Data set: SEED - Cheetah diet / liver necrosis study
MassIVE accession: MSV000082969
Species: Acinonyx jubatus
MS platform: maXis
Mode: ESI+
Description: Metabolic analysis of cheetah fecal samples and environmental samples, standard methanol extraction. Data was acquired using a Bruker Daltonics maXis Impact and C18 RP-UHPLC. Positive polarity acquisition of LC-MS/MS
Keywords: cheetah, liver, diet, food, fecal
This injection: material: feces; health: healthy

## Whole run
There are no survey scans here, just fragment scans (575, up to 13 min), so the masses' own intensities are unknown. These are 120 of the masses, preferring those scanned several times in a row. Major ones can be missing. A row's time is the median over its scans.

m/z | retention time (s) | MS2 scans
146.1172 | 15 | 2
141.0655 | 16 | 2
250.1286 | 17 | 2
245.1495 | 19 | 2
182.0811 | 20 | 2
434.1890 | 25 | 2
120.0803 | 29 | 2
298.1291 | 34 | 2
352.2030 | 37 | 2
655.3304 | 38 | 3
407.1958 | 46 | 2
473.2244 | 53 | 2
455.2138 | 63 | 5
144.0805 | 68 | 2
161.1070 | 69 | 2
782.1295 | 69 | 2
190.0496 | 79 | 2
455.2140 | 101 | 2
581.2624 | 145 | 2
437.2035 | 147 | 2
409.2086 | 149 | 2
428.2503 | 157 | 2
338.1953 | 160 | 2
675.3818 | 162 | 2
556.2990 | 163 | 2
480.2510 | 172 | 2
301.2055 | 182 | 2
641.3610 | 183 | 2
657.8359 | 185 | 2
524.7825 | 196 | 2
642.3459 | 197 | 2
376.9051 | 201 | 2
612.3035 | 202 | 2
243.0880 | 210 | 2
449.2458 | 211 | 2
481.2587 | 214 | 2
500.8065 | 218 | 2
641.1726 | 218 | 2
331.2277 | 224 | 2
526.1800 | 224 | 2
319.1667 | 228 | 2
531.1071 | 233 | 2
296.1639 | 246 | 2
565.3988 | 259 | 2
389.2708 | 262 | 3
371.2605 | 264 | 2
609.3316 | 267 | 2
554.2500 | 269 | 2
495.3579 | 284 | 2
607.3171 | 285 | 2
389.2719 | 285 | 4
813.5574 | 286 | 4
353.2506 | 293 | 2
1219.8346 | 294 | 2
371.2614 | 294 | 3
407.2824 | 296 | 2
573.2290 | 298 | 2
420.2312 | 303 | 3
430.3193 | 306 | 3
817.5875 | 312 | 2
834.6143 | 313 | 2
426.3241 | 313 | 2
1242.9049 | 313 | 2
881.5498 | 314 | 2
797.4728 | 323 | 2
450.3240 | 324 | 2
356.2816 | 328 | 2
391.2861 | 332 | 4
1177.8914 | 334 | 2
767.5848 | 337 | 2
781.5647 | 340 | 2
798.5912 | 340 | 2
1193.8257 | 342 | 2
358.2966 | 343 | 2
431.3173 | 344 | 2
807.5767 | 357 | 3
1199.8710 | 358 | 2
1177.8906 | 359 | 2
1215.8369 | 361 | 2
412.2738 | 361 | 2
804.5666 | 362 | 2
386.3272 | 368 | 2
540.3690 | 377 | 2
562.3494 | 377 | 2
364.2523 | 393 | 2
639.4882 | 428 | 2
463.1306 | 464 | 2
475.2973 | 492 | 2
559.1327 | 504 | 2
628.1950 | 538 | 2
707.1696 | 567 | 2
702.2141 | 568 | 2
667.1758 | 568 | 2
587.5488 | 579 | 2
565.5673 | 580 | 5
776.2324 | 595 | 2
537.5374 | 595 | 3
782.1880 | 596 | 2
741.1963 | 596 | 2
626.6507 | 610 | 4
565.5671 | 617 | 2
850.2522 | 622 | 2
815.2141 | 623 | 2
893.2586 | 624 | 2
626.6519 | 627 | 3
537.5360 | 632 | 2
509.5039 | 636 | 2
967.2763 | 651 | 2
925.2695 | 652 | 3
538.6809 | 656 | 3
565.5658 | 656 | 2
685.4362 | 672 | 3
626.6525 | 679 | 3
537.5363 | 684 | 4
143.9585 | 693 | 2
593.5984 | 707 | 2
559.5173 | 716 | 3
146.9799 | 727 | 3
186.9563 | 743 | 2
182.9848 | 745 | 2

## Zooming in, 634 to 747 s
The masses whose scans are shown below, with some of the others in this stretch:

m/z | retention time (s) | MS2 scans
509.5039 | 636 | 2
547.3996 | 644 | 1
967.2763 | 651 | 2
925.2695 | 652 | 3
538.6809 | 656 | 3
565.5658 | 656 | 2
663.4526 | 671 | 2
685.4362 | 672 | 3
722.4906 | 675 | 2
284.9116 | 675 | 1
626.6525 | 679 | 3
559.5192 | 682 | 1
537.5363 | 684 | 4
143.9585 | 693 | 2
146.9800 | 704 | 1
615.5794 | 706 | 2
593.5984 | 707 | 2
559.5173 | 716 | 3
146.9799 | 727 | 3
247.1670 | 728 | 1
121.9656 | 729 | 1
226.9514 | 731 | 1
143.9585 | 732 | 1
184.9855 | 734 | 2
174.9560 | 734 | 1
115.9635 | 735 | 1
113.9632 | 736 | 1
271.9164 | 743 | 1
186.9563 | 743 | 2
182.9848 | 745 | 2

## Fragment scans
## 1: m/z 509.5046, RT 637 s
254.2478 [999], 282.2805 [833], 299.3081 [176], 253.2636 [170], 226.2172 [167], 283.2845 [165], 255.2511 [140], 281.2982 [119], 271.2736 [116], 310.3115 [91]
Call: Tentatively N-[2-(tetradecanoylamino)ethyl]hexadecanamide, CCCCCCCCCCCCCCCC(=O)NCCNC(=O)CCCCCCCCCCCCC or a related isomer (C32H64N2O2, [M+H]+). Estimated probability 0.50. Class: Fatty Acyls.
Fragment ions:
m/z 310.3115 C20H40NO+
m/z 299.3081 C18H39N2O+
m/z 282.2805 C18H36NO+
m/z 281.2982 C18H37N2+
m/z 271.2736 C16H35N2O+
m/z 254.2478 C16H32NO+
m/z 253.2636 C16H33N2+
m/z 226.2172 C14H28NO+

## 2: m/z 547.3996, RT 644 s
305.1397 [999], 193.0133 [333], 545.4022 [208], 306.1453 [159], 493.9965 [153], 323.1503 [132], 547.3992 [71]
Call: Ion C33H55O6+, likely [M+H]+ of C33H54O6; structure open. Estimated probability 0.99. Class: Benzene and substituted derivatives.
Fragment ions:
m/z 547.3992 precursor
m/z 323.1503 C17H23O6+
m/z 305.1397 C17H21O5+
m/z 193.0133 C9H5O5+
Ranked candidates for C33H54O6 [M+H]+:
27% Tris(2-ethylhexyl)trimellitate, CCCCC(CC)COC(=O)c1ccc(C(=O)OCC(CC)CCCC)c(C(=O)OCC(CC)CCCC)c1
19% trioctyl benzene-1,2,4-tricarboxylate, CCCCCCCCOC(=O)c1ccc(C(=O)OCCCCCCCC)c(C(=O)OCCCCCCCC)c1
5% tris(6-methylheptyl) benzene-1,2,4-tricarboxylate, CC(C)CCCCCOC(=O)c1ccc(C(=O)OCCCCCC(C)C)c(C(=O)OCCCCCC(C)C)c1
4% trioctan-2-yl benzene-1,2,4-tricarboxylate, CCCCCCC(C)OC(=O)c1ccc(C(=O)OC(C)CCCCCC)c(C(=O)OC(C)CCCCCC)c1
45% not listed

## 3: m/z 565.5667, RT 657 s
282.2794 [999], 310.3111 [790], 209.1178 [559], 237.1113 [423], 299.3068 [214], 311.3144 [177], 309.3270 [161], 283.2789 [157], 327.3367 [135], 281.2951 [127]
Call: Likely N-[2-(hexadecanoylamino)ethyl]octadecanamide, CCCCCCCCCCCCCCCCCC(=O)NCCNC(=O)CCCCCCCCCCCCCCC or a close isomer (C36H72N2O2, [M+H]+). Estimated probability 0.79. Class: Fatty Acyls.
Fragment ions:
m/z 327.3367 C20H43N2O+
m/z 310.3111 C20H40NO+
m/z 309.3270 C20H41N2+
m/z 299.3068 C18H39N2O+
m/z 282.2794 C18H36NO+
m/z 281.2951 C18H37N2+

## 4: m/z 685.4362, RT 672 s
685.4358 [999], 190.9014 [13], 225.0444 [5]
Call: The ion is C42H63NaO4P+. This ion alone may not settle the call.

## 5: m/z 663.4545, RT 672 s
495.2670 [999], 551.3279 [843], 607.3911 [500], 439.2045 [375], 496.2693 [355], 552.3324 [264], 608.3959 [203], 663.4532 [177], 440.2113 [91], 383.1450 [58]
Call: Neutral formula C42H63O4P ([M+H]+); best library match Tris(2,4-di-tert-butylphenyl)phosphate, SMILES CC(C)(C)c1ccc(OP(=O)(Oc2ccc(C(C)(C)C)cc2C(C)(C)C)Oc2ccc(C(C)(C)C)cc2C(C)(C)C)c(C(C)(C)C)c1. Class: Organic acids and derivatives / Organic phosphoric acids and derivatives.
Fragment ions:
m/z 663.4532 precursor
m/z 607.3911 C38H56O4P+ (loss of C4H8)
m/z 551.3279 C34H48O4P+
m/z 495.2670 C30H40O4P+
m/z 439.2045 C26H32O4P+
m/z 383.1450 C22H24O4P+

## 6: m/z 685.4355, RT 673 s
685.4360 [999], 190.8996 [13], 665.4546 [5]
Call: Appears at about the same time as scan 5, and the two masses fit one molecule, C42H63O4P, as [M+H]+ there and [M+Na]+ here. Going by this scan only: Likely siloxane background ion. A better scan would help confirm this. Estimated probability 0.92.

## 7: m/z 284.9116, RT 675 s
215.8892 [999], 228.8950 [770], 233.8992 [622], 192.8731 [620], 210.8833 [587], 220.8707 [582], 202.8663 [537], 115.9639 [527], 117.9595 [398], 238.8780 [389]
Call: Likely inorganic or metal-containing ion. Estimated probability 0.80.

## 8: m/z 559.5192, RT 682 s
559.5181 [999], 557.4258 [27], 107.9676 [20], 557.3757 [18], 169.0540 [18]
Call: The ion is C34H68N2NaO2+. This ion alone may not settle the call.

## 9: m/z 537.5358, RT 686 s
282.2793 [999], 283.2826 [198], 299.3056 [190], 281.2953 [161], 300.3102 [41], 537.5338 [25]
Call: Tentatively N-[2-(hexadecanoylamino)ethyl]hexadecanamide, CCCCCCCCCCCCCCCC(=O)NCCNC(=O)CCCCCCCCCCCCCCC or a related isomer (C34H68N2O2, [M+H]+). Estimated probability 0.68. Class: Fatty Acyls.
Fragment ions:
m/z 537.5338 precursor
m/z 299.3056 C18H39N2O+
m/z 282.2793 C18H36NO+
m/z 281.2953 C18H37N2+

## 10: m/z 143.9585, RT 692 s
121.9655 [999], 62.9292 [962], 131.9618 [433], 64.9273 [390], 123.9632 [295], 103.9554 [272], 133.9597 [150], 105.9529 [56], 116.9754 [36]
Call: Likely inorganic or metal-containing ion. Estimated probability 0.80.

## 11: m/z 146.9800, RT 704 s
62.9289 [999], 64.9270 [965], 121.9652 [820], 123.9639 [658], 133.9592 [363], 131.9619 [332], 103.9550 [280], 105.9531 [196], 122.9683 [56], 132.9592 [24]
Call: Likely inorganic or metal-containing ion. Estimated probability 0.80.

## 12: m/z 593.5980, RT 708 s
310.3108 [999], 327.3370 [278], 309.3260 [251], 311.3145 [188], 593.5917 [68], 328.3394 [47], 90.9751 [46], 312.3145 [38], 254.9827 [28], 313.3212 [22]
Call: Likely CCCCCCCCCCCCCCCCCC(=O)NCCNC(=O)CCCCCCCCCCCCCCCCC or a close isomer (C38H76N2O2, [M+H]+). Estimated probability 0.75. Class: Fatty Acyls.
Fragment ions:
m/z 593.5917 precursor
m/z 327.3370 C20H43N2O+
m/z 310.3108 C20H40NO+
m/z 309.3260 C20H41N2+

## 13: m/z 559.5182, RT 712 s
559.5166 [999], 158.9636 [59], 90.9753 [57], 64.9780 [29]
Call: Likely inorganic or metal-containing ion. A better scan would help confirm this. Estimated probability 0.78.

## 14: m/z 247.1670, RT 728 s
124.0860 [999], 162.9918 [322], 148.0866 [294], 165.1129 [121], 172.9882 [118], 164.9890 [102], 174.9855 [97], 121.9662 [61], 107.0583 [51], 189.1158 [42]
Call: The ion is C12H19N6+. A better scan would help confirm this. Estimated probability 0.92.
Fragment ions:
m/z 189.1158 C10H13N4+ (loss of C2H6N2)
m/z 165.1129 C8H13N4+ (loss of C4H6N2)
m/z 148.0866 C8H10N3+ (loss of C4H9N3)
m/z 124.0860 C6H10N3+

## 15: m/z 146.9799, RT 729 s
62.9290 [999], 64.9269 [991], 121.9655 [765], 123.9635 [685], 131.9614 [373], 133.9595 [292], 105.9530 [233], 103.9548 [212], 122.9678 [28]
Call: Likely inorganic or metal-containing ion. Estimated probability 0.80.

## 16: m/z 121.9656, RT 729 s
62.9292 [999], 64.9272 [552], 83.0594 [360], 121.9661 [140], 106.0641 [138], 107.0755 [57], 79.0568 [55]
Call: Likely inorganic or metal-containing ion. A better scan would help confirm this. Estimated probability 0.76.

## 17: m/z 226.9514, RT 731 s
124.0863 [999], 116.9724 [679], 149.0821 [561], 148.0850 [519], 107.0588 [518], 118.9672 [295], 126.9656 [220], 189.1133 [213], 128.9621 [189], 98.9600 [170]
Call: Likely salt cluster ion. A better scan would help confirm this. Estimated probability 0.78.

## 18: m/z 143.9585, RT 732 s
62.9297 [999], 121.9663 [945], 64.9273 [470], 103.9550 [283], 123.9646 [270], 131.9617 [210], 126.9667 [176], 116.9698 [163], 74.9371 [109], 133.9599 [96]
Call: Likely inorganic or metal-containing ion. Estimated probability 0.80.

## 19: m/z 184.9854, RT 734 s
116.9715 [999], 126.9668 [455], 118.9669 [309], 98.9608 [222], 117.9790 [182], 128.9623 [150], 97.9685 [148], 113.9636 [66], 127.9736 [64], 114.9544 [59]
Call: Likely inorganic or metal-containing ion. Estimated probability 0.80.

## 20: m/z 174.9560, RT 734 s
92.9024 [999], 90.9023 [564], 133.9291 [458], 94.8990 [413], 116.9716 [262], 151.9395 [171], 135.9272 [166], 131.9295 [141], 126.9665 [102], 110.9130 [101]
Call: Likely inorganic or metal-containing ion. Estimated probability 0.80.

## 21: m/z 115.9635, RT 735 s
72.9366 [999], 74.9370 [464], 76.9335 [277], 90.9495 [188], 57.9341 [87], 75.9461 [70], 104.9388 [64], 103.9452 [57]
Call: Likely inorganic or metal-containing ion. Estimated probability 0.80.

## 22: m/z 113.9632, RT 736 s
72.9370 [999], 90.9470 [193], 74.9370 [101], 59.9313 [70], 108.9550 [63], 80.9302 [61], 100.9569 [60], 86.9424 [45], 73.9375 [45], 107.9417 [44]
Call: Likely inorganic or metal-containing ion. Estimated probability 0.80.

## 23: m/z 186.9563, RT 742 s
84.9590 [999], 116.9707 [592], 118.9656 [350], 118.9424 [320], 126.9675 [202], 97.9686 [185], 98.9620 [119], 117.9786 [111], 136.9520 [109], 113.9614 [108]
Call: Likely inorganic or metal-containing ion. Estimated probability 0.80.

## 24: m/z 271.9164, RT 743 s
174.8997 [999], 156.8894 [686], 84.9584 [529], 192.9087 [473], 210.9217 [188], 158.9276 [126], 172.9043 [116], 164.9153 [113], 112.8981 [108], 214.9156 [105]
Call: Likely inorganic or metal-containing ion. Estimated probability 0.80.

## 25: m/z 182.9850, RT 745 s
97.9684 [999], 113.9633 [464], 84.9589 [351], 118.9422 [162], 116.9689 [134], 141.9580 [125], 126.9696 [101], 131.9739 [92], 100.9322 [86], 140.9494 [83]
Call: Likely inorganic or metal-containing ion. Estimated probability 0.80.

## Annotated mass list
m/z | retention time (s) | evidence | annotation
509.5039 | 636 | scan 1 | tentatively N-[2-(tetradecanoylamino)ethyl]hexadecanamide or an isomer, C32H64N2O2 [M+H]+, usually a lab contaminant
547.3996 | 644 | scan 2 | probably C33H54O6 [M+H]+
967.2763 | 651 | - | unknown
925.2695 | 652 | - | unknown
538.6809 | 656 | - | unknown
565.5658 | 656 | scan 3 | likely N-[2-(hexadecanoylamino)ethyl]octadecanamide or an isomer, C36H72N2O2 [M+H]+, usually a lab contaminant
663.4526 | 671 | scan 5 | putatively Tris(2,4-di-tert-butylphenyl)phosphate, C42H63O4P [M+H]+, usually a lab contaminant
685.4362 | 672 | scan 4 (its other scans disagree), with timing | probably [M+Na]+ of the molecule that gives 663.4526 (putatively Tris(2,4-di-tert-butylphenyl)phosphate), usually a lab contaminant
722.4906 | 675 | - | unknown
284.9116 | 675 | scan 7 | probably an inorganic or metal-containing ion
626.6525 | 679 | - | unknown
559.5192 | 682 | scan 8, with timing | probably [M+Na]+ of the molecule that gives 537.5363 (tentatively N-[2-(hexadecanoylamino)ethyl]hexadecanamide or an isomer), usually a lab contaminant
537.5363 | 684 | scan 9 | tentatively N-[2-(hexadecanoylamino)ethyl]hexadecanamide or an isomer, C34H68N2O2 [M+H]+, usually a lab contaminant
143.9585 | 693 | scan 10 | probably an inorganic or metal-containing ion
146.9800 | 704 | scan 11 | probably an inorganic or metal-containing ion
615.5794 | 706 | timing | probably [M+Na]+ of the molecule that gives 593.5984 (C38H76N2O2), usually a lab contaminant
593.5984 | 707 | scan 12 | likely CCCCCCCCCCCCCCCCCC(=O)NCCNC(=O)CCCCCCCCCCCCCCCCC or an isomer, C38H76N2O2 [M+H]+, usually a lab contaminant
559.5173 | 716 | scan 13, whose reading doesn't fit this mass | unknown
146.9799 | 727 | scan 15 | probably an inorganic or metal-containing ion
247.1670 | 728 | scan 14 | probably C12H19N6+
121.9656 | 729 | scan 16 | probably an inorganic or metal-containing ion
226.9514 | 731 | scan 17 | probably a salt cluster ion
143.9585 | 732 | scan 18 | probably an inorganic or metal-containing ion
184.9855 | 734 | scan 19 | probably an inorganic or metal-containing ion
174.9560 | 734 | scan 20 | probably an inorganic or metal-containing ion
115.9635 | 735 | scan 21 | probably an inorganic or metal-containing ion
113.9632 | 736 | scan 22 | probably an inorganic or metal-containing ion
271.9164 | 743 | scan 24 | probably an inorganic or metal-containing ion
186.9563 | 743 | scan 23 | probably an inorganic or metal-containing ion
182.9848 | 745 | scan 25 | probably an inorganic or metal-containing ion

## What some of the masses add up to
- At 671 s, 2 masses probably come from one molecule, putatively Tris(2,4-di-tert-butylphenyl)phosphate (C42H63O4P), usually a lab contaminant: 663.4526 [M+H]+ and 685.4362 [M+Na]+.
- At 684 s, 2 masses probably come from one molecule, tentatively N-[2-(hexadecanoylamino)ethyl]hexadecanamide or an isomer (C34H68N2O2), usually a lab contaminant: 537.5363 [M+H]+ and 559.5192 [M+Na]+.
- At 707 s, 2 masses probably come from one molecule, likely CCCCCCCCCCCCCCCCCC(=O)NCCNC(=O)CCCCCCCCCCCCCCCCC or an isomer (C38H76N2O2), usually a lab contaminant: 593.5984 [M+H]+ and 615.5794 [M+Na]+.